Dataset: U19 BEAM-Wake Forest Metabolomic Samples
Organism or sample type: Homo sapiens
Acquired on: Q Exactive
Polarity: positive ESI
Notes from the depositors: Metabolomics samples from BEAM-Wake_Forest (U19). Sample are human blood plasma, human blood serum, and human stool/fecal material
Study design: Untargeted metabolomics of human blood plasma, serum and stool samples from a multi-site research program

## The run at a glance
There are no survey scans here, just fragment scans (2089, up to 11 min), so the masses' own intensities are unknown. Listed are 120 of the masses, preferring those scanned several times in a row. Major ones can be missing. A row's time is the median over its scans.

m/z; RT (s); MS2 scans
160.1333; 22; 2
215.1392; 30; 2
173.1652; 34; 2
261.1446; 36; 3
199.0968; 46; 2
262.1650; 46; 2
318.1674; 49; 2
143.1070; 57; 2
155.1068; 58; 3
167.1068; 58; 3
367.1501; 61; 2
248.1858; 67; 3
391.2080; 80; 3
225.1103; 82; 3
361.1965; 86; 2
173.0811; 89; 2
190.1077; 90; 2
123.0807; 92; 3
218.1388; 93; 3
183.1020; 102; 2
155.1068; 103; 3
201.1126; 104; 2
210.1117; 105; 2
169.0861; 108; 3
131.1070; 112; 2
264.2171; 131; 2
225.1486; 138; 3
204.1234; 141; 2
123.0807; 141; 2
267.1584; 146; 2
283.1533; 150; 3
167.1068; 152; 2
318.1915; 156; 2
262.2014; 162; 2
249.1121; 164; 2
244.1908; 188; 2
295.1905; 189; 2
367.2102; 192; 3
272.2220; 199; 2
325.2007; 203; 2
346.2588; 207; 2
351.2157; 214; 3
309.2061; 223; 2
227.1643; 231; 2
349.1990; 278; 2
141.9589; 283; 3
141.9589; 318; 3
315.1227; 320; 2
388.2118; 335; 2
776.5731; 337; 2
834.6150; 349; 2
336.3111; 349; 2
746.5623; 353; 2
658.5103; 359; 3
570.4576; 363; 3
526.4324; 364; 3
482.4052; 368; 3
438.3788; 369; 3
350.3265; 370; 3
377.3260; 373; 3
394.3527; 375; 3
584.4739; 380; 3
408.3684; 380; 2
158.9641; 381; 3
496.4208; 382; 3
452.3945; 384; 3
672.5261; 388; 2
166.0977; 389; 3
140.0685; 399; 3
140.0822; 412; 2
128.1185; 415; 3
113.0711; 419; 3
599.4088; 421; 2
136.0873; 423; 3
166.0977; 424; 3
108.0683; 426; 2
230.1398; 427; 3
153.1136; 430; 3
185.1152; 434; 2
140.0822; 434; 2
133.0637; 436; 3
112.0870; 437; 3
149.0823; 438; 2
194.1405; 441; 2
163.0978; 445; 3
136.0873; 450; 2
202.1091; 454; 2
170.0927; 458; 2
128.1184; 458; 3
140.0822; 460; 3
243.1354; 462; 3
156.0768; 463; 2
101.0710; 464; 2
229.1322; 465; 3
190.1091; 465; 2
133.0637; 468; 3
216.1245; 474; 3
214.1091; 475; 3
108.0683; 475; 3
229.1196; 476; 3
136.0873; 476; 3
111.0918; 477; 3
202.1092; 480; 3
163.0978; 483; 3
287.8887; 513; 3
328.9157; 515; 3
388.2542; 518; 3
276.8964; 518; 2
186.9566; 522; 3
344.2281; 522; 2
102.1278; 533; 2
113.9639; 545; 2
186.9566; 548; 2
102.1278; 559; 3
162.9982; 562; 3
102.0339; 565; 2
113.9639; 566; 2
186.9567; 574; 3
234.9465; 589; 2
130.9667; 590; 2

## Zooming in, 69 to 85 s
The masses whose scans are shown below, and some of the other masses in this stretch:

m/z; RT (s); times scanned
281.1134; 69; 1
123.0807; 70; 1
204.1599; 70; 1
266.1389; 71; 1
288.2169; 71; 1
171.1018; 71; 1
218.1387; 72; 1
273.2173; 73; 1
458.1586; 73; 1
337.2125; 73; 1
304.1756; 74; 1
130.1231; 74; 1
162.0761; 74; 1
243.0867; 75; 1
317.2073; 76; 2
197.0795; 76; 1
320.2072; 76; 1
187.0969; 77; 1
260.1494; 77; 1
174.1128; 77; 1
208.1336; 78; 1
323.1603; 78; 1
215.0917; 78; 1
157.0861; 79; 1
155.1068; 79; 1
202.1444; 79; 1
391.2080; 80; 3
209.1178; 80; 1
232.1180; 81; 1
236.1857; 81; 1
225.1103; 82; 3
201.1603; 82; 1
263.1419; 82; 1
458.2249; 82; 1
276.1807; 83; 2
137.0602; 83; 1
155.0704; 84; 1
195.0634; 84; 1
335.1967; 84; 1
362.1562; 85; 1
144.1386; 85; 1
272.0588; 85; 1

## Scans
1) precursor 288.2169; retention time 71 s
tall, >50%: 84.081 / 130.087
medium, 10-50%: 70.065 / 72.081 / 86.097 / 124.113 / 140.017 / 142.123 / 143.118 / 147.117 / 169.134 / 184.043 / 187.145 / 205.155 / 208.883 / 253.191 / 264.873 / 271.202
The ion is C15H30NO4+. Estimated probability 0.90.
Annotated peaks:
- 70.065 C4H8N+
- 72.081 C4H10N+
- 84.081 C5H10N+
- 86.097 C5H12N+
- 124.113 C8H14N+
- 130.087 C6H12NO2+
- 142.123 C8H16NO+
- 147.117 C11H15+

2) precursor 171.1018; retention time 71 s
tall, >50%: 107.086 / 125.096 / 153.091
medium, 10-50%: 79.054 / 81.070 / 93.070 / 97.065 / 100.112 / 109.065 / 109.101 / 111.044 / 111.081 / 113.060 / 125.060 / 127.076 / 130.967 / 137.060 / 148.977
Ion C9H15O3+, likely [M+H]+ of C9H14O3; structure open. Estimated probability 0.93.
Annotated peaks:
- 79.054 C6H7+
- 81.070 C6H9+
- 93.070 C7H9+
- 97.065 C6H9O+
- 107.086 C8H11+
- 109.065 C7H9O+
- 109.101 C8H13+
- 111.044 C6H7O2+
- 111.081 C7H11O+
- 113.060 C6H9O2+
- 125.060 C7H9O2+
- 125.096 C8H13O+
- 127.076 C7H11O2+
- 137.060 C8H9O2+
- 153.091 C9H13O2+

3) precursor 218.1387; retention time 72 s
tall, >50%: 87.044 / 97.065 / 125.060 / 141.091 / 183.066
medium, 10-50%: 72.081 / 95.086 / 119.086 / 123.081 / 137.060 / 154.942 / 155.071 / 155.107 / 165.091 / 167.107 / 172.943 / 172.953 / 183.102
The ion is C10H20NO4+. Estimated probability 1.00.
Annotated peaks:
- 87.044 C4H7O2+
- 95.086 C7H11+
- 97.065 C6H9O+
- 119.086 C9H11+
- 123.081 C8H11O+
- 125.060 C7H9O2+
- 137.060 C8H9O2+
- 141.091 C8H13O2+
- 155.071 C8H11O3+
- 155.107 C9H15O2+
- 165.091 C10H13O2+
- 183.102 C10H15O3+

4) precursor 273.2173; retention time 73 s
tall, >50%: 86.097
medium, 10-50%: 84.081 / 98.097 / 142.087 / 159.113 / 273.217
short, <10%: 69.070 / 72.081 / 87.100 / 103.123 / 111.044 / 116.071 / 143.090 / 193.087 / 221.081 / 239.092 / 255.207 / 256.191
Ion C14H29N2O3+, likely [M+H]+ of C14H28N2O3; structure open. Estimated probability 0.87.
Annotated peaks:
- 84.081 C5H10N+
- 86.097 C5H12N+
- 98.097 C6H12N+
- 103.123 C5H15N2+
- 142.087 C7H12NO2+
- 159.113 C7H15N2O2+
- 255.207 C14H27N2O2+
- 256.191 C14H26NO3+
- 273.217 precursor

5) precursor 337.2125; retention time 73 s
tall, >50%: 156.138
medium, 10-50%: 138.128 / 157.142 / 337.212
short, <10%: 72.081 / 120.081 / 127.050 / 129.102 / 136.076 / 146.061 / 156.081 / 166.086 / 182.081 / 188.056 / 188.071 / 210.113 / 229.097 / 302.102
Ion formula probably C18H29N2O4+. Estimated probability 0.59.
Annotated peaks:
- 120.081 C8H10N+
- 127.050 C5H7N2O2+
- 129.102 C6H13N2O+
- 138.128 C9H16N+
- 156.138 C9H18NO+
- 166.086 C9H12NO2+
- 337.212 precursor

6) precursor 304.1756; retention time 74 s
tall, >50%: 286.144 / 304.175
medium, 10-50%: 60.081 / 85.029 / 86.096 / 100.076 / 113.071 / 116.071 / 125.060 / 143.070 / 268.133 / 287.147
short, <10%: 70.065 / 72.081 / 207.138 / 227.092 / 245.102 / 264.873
Ion formula probably C14H26NO6+.

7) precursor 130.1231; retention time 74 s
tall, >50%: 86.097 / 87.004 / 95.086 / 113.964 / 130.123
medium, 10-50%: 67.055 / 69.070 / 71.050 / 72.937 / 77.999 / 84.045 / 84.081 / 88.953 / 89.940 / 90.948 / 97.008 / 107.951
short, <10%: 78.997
Ion formula probably C7H16NO+. The call may need more than this one scan.

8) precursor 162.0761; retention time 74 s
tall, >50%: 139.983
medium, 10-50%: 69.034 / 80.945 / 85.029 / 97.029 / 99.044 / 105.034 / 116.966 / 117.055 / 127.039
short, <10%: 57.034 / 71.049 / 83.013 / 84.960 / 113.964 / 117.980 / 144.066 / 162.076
Ion formula probably C6H12NO4+.

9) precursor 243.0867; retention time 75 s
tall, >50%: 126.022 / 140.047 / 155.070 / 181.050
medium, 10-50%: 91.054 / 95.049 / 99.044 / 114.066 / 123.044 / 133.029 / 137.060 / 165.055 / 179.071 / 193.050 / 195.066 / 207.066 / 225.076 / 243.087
[M+H]+ of C11H14O6; a weak lead is 2,3-dihydroxy-1-(4-hydroxy-3,5-dimethoxyphenyl)propan-1-one, COc1cc(C(=O)C(O)CO)cc(OC)c1O or something close to it. Estimated probability 0.51. Likely class: Organooxygen compounds.
Chance of each structure for C11H14O6 [M+H]+:
- 2,3-dihydroxy-1-(4-hydroxy-3,5-dimethoxyphenyl)propan-1-one, COc1cc(C(=O)C(O)CO)cc(OC)c1O, p=0.36
- COc1cc(C(=O)C(O)CO)cc(CO)c1O, p=0.03
- none of these, p=0.61
Annotated peaks:
- 91.054 C7H7+
- 95.049 C6H7O+
- 99.044 C5H7O2+
- 123.044 C7H7O2+
- 133.029 C8H5O2+
- 137.060 C8H9O2+
- 140.047 C7H8O3+•
- 155.070 C8H11O3+
- 165.055 C9H9O3+
- 179.071 C10H11O3+
- 181.050 C9H9O4+
- 193.050 C10H9O4+
- 195.066 C10H11O4+
- 207.066 C11H11O4+
- 225.076 C11H13O5+
- 243.087 precursor

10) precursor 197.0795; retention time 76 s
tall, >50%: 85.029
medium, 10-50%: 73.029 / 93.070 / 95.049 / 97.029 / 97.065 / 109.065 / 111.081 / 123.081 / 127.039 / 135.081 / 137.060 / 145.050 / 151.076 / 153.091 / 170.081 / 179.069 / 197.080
Neutral losses: H2O to 179.069. By mass alone: 151.076 C9H11O2+, 145.050 C6H9O4+, 137.060 C8H9O2+, 135.081 C9H11O+, 127.039 C6H7O3+, 123.081 C8H11O+, 111.081 C7H11O+, 109.065 C7H9O+, 97.065 C6H9O+, 97.029 C5H5O2+, 95.049 C6H7O+, 93.070 C7H9+, 85.029 C4H5O2+, 73.029 C3H5O2+.

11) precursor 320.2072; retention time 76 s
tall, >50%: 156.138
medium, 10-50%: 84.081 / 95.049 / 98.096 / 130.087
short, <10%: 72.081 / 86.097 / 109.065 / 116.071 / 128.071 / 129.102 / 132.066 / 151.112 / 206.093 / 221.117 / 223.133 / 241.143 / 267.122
The ion is C15H30NO6+. This scan alone may not settle the call. Estimated probability 0.93.
Annotated peaks:
- 95.049 C6H7O+
- 109.065 C7H9O+
- 151.112 C10H15O+
- 156.138 C9H18NO+
- 221.117 C13H17O3+
- 223.133 C13H19O3+
- 241.143 C13H21O4+

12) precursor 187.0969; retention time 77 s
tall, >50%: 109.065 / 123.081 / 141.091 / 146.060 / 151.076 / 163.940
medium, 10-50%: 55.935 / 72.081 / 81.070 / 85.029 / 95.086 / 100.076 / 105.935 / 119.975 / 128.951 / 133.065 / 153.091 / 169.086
Neutral losses: H2O to 169.086, 2 H2O to 151.076, CH2O2 to 141.091, CH2O2 + H2O to 123.081. By mass alone: 153.091 C9H13O2+, 141.091 C8H13O2+, 123.081 C8H11O+, 109.065 C7H9O+, 95.086 C7H11+, 85.029 C4H5O2+, 81.070 C6H9+.

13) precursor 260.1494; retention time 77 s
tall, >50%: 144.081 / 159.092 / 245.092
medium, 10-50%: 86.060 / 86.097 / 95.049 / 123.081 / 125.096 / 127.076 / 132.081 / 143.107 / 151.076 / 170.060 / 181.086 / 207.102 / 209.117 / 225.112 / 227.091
Ion formula probably C12H22NO5+. Estimated probability 0.59.
Annotated peaks:
- 86.060 C4H8NO+
- 86.097 C5H12N+
- 95.049 C6H7O+
- 123.081 C8H11O+
- 125.096 C8H13O+
- 127.076 C7H11O2+
- 132.081 C9H10N+
- 143.107 C8H15O2+
- 144.081 C10H10N+
- 151.076 C9H11O2+
- 181.086 C10H13O3+
- 207.102 C12H15O3+
- 225.112 C12H17O4+

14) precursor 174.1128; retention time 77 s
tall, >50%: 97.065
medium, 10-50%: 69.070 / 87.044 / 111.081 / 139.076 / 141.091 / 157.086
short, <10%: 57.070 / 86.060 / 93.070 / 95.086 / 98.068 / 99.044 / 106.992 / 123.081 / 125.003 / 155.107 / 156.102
The ion is C8H16NO3+. Estimated probability 1.00.
Annotated peaks:
- 57.070 C4H9+
- 69.070 C5H9+
- 87.044 C4H7O2+
- 93.070 C7H9+
- 95.086 C7H11+
- 97.065 C6H9O+
- 99.044 C5H7O2+
- 111.081 C7H11O+
- 139.076 C8H11O2+
- 156.102 C8H14NO2+
- 157.086 C8H13O3+

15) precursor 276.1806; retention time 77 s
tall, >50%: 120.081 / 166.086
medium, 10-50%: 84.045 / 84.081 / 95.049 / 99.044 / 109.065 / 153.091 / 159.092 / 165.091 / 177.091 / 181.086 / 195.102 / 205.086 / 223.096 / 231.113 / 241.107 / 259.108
Tentatively the lipid CAR 6:0;O (C13H25NO5, [M+H]+). This scan alone may not settle the call. Estimated probability 0.58.
Annotated peaks:
- 84.045 C4H6NO+
- 84.081 C5H10N+
- 95.049 C6H7O+
- 99.044 C5H7O2+
- 109.065 C7H9O+
- 120.081 C8H10N+
- 165.091 C10H13O2+
- 177.091 C11H13O2+
- 181.086 C10H13O3+
- 195.102 C11H15O3+

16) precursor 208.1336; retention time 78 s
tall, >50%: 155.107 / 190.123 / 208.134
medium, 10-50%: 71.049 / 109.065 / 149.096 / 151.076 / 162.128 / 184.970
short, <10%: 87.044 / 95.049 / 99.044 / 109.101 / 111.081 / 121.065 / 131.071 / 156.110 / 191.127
Ion formula probably C12H18NO2+. Estimated probability 0.78.
Annotated peaks:
- 71.049 C4H7O+
- 87.044 C4H7O2+
- 95.049 C6H7O+
- 99.044 C5H7O2+
- 109.065 C7H9O+
- 109.101 C8H13+
- 111.081 C7H11O+
- 121.065 C8H9O+
- 149.096 C10H13O+
- 151.076 C9H11O2+
- 155.107 C9H15O2+
- 162.128 C11H16N+
- 190.123 C12H16NO+
- 208.134 precursor

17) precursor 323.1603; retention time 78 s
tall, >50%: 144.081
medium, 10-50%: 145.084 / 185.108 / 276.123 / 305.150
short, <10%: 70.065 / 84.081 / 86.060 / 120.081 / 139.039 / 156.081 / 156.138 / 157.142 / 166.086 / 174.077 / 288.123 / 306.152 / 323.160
Ion C16H23N2O5+, likely [M+H]+ of C16H22N2O5; structure open. Estimated probability 0.97.
Annotated peaks:
- 70.065 C4H8N+
- 84.081 C5H10N+
- 86.060 C4H8NO+
- 120.081 C8H10N+
- 139.039 C7H7O3+
- 144.081 C10H10N+
- 156.081 C11H10N+
- 156.138 C9H18NO+
- 166.086 C9H12NO2+
- 174.077 C7H12NO4+
- 185.108 C12H13N2+
- 276.123 C15H18NO4+
- 288.123 C16H18NO4+
- 305.150 C16H21N2O4+
- 323.160 precursor

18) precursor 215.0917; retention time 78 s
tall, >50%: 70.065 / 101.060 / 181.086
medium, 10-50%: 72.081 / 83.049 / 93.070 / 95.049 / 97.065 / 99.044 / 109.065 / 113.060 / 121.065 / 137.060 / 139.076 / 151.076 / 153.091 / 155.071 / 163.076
Neutral losses: C2H4O2 to 155.071, CH2O2 + H2O to 151.076, C5H8O4 to 83.049. By mass alone: 155.071 C8H11O3+, 139.076 C8H11O2+, 137.060 C8H9O2+, 121.065 C8H9O+, 113.060 C6H9O2+, 109.065 C7H9O+, 101.060 C5H9O2+, 99.044 C5H7O2+, 97.065 C6H9O+, 95.049 C6H7O+, 93.070 C7H9+, 83.049 C5H7O+, 72.081 C4H10N+, 70.065 C4H8N+.

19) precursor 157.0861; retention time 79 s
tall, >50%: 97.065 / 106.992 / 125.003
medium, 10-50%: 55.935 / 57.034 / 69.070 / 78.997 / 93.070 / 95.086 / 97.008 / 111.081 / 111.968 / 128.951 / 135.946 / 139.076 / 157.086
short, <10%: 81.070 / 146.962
Ion C8H13O3+, likely [M+H]+ of C8H12O3; structure open. Estimated probability 0.75.
Annotated peaks:
- 57.034 C3H5O+
- 69.070 C5H9+
- 81.070 C6H9+
- 93.070 C7H9+
- 95.086 C7H11+
- 97.065 C6H9O+
- 111.081 C7H11O+
- 139.076 C8H11O2+
- 157.086 precursor

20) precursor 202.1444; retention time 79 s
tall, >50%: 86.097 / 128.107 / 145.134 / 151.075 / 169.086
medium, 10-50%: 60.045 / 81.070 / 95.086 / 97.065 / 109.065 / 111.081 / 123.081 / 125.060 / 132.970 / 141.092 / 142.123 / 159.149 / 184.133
Ion formula probably C10H20NO3+. This scan alone may not settle the call. Estimated probability 0.75.
Annotated peaks:
- 81.070 C6H9+
- 95.086 C7H11+
- 97.065 C6H9O+
- 109.065 C7H9O+
- 111.081 C7H11O+
- 123.081 C8H11O+
- 125.060 C7H9O2+
- 141.092 C8H13O2+
- 184.133 C10H18NO2+

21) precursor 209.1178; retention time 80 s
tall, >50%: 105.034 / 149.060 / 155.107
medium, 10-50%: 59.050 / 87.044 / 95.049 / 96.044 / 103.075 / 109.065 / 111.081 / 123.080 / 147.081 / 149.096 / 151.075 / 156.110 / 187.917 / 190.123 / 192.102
Ion formula probably C12H17O3+. Estimated probability 0.63.
Annotated peaks:
- 59.050 C3H7O+
- 87.044 C4H7O2+
- 95.049 C6H7O+
- 103.075 C5H11O2+
- 105.034 C7H5O+
- 109.065 C7H9O+
- 111.081 C7H11O+
- 123.080 C8H11O+
- 147.081 C10H11O+
- 149.060 C9H9O2+
- 149.096 C10H13O+
- 151.075 C9H11O2+
- 155.107 C9H15O2+

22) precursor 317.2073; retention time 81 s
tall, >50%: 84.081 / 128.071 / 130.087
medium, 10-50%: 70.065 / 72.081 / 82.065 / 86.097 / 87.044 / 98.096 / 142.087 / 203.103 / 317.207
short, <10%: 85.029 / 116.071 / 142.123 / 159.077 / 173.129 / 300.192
Ion C15H29N2O5+, likely [M+H]+ of C15H28N2O5; structure open. Estimated probability 0.86.
Annotated peaks:
- 70.065 C4H8N+
- 72.081 C4H10N+
- 82.065 C5H8N+
- 84.081 C5H10N+
- 85.029 C4H5O2+
- 86.097 C5H12N+
- 87.044 C4H7O2+
- 98.096 C6H12N+
- 116.071 C5H10NO2+
- 128.071 C6H10NO2+
- 130.087 C6H12NO2+
- 142.087 C7H12NO2+
- 142.123 C8H16NO+
- 159.077 C6H11N2O3+
- 173.129 C8H17N2O2+
- 203.103 C8H15N2O4+
- 317.207 precursor

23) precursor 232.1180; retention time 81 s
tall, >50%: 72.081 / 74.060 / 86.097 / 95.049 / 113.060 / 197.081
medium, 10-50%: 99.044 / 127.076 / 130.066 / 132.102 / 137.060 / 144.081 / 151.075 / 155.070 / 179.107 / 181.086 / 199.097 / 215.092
The ion is C10H18NO5+. Estimated probability 0.99. Likely class: Carboxylic acids and derivatives.
Annotated peaks:
- 72.081 C4H10N+
- 74.060 C3H8NO+
- 86.097 C5H12N+
- 95.049 C6H7O+
- 99.044 C5H7O2+
- 113.060 C6H9O2+
- 127.076 C7H11O2+
- 130.066 C9H8N+
- 132.102 C6H14NO2+
- 137.060 C8H9O2+
- 151.075 C9H11O2+
- 155.070 C8H11O3+
- 197.081 C10H13O4+
- 215.092 C10H15O5+

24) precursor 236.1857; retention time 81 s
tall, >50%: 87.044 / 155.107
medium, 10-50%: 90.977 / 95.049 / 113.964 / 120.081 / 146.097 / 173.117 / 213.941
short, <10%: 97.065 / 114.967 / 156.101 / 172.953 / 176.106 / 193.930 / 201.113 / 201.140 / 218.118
Ion formula probably C11H26NO4+. Estimated probability 0.83.
Annotated peaks:
- 87.044 C4H7O2+
- 95.049 C6H7O+
- 97.065 C6H9O+
- 120.081 C8H10N+
- 155.107 C9H15O2+
- 156.101 C8H14NO2+
- 173.117 C9H17O3+

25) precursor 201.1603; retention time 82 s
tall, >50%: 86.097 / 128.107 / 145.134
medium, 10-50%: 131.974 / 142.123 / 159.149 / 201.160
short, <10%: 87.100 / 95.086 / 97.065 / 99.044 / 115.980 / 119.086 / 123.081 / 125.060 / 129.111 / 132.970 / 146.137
C10H20N2O2, [M+H]+: C(C)(=O)NCCCCCNC(=O)CC or an isomer (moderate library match).
Annotated peaks:
- 86.097 C5H12N+
- 128.107 C7H14NO+
- 142.123 C8H16NO+
- 145.134 C7H17N2O+
- 159.149 C8H19N2O+
- 201.160 precursor

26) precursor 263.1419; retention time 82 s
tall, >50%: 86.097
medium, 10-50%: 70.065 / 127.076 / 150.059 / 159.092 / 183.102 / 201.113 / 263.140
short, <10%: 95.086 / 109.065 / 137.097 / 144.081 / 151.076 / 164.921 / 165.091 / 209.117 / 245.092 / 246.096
[M+H]+ of C11H22N2O3S; a weak lead is Leu-met, CSCCC(NC(=O)C(N)CC(C)C)C(=O)O or something close to it. Estimated probability 0.63. Likely class: Carboxylic acids and derivatives.
Annotated peaks:
- 70.065 C4H8N+
- 86.097 C5H12N+
- 95.086 C7H11+
- 109.065 C7H9O+
- 127.076 C7H11O2+
- 137.097 C9H13O+
- 144.081 C10H10N+
- 150.059 C5H12NO2S+
- 151.076 C9H11O2+
- 159.092 C10H11N2+
- 165.091 C10H13O2+
- 183.102 C10H15O3+
- 263.140 precursor

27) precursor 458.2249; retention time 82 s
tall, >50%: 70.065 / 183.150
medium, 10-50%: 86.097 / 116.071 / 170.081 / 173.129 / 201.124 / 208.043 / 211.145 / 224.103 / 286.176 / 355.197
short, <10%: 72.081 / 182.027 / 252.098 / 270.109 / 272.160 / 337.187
Ion C19H32N5O8+, likely [M+H]+ of C19H31N5O8; structure open. Estimated probability 0.94. Likely class: Polypeptides.
Annotated peaks:
- 70.065 C4H8N+
- 72.081 C4H10N+
- 86.097 C5H12N+
- 116.071 C5H10NO2+
- 170.081 C8H12NO3+
- 173.129 C8H17N2O2+
- 183.150 C10H19N2O+
- 201.124 C9H17N2O3+
- 211.145 C11H19N2O2+
- 224.103 C10H14N3O3+
- 252.098 C11H14N3O4+
- 270.109 C11H16N3O5+
- 272.160 C12H22N3O4+
- 286.176 C13H24N3O4+
- 355.197 C16H27N4O5+

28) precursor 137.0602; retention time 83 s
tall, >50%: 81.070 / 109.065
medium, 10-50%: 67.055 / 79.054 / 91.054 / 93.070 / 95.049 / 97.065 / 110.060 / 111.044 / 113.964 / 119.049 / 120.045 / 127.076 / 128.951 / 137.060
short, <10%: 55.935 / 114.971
The ion is C8H9O2+. Estimated probability 1.00.
Annotated peaks:
- 67.055 C5H7+
- 79.054 C6H7+
- 81.070 C6H9+
- 91.054 C7H7+
- 93.070 C7H9+
- 95.049 C6H7O+
- 109.065 C7H9O+
- 111.044 C6H7O2+
- 119.049 C8H7O+
- 137.060 precursor

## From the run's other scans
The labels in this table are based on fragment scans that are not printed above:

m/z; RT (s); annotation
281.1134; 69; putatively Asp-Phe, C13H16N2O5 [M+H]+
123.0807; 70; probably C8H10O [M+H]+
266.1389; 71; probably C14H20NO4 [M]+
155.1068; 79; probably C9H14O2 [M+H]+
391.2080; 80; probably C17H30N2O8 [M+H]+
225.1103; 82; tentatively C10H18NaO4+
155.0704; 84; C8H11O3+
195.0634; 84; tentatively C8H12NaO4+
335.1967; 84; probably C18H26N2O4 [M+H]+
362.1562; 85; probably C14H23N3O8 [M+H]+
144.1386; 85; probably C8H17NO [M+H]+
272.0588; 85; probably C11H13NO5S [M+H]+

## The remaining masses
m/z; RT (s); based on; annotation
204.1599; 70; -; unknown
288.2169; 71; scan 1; C15H30NO4+
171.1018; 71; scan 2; probably C9H14O3 [M+H]+
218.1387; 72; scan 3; C10H20NO4+
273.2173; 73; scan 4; probably C14H28N2O3 [M+H]+
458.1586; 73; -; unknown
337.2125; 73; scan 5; tentatively C18H29N2O4+
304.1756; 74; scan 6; tentatively C14H26NO6+
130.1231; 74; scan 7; tentatively C7H16NO+
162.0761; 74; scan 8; tentatively C6H12NO4+
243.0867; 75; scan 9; tentatively 2,3-dihydroxy-1-(4-hydroxy-3,5-dimethoxyphenyl)propan-1-one or an isomer, C11H14O6 [M+H]+
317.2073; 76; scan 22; probably C15H28N2O5 [M+H]+
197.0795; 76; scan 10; unknown
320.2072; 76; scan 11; probably C15H30NO6+
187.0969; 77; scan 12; unknown
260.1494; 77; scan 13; tentatively C12H22NO5+
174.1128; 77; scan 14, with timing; probably [M+NH4]+ of the molecule that gives 157.0861 (C8H12O3)
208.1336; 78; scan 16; tentatively C12H18NO2+
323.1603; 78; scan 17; probably C16H22N2O5 [M+H]+
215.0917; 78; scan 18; unknown
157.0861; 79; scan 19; probably C8H12O3 [M+H]+
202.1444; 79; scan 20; tentatively C10H20NO3+
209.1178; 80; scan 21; tentatively C12H17O3+
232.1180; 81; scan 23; C10H18NO5+
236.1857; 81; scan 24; tentatively C11H26NO4+
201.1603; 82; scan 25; tentatively CCC(=O)NCCCCCNC(C)=O or an isomer, C10H20N2O2 [M+H]+
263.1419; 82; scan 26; tentatively Leu-met or an isomer, C11H22N2O3S [M+H]+
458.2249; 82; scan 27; probably C19H31N5O8 [M+H]+
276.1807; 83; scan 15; tentatively CAR 6:0;O, C13H25NO5 [M+H]+
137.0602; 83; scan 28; C8H9O2+

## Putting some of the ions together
- At 79 s, 2 masses probably come from one molecule, C8H12O3: 157.0861 [M+H]+ and 174.1128 [M+NH4]+.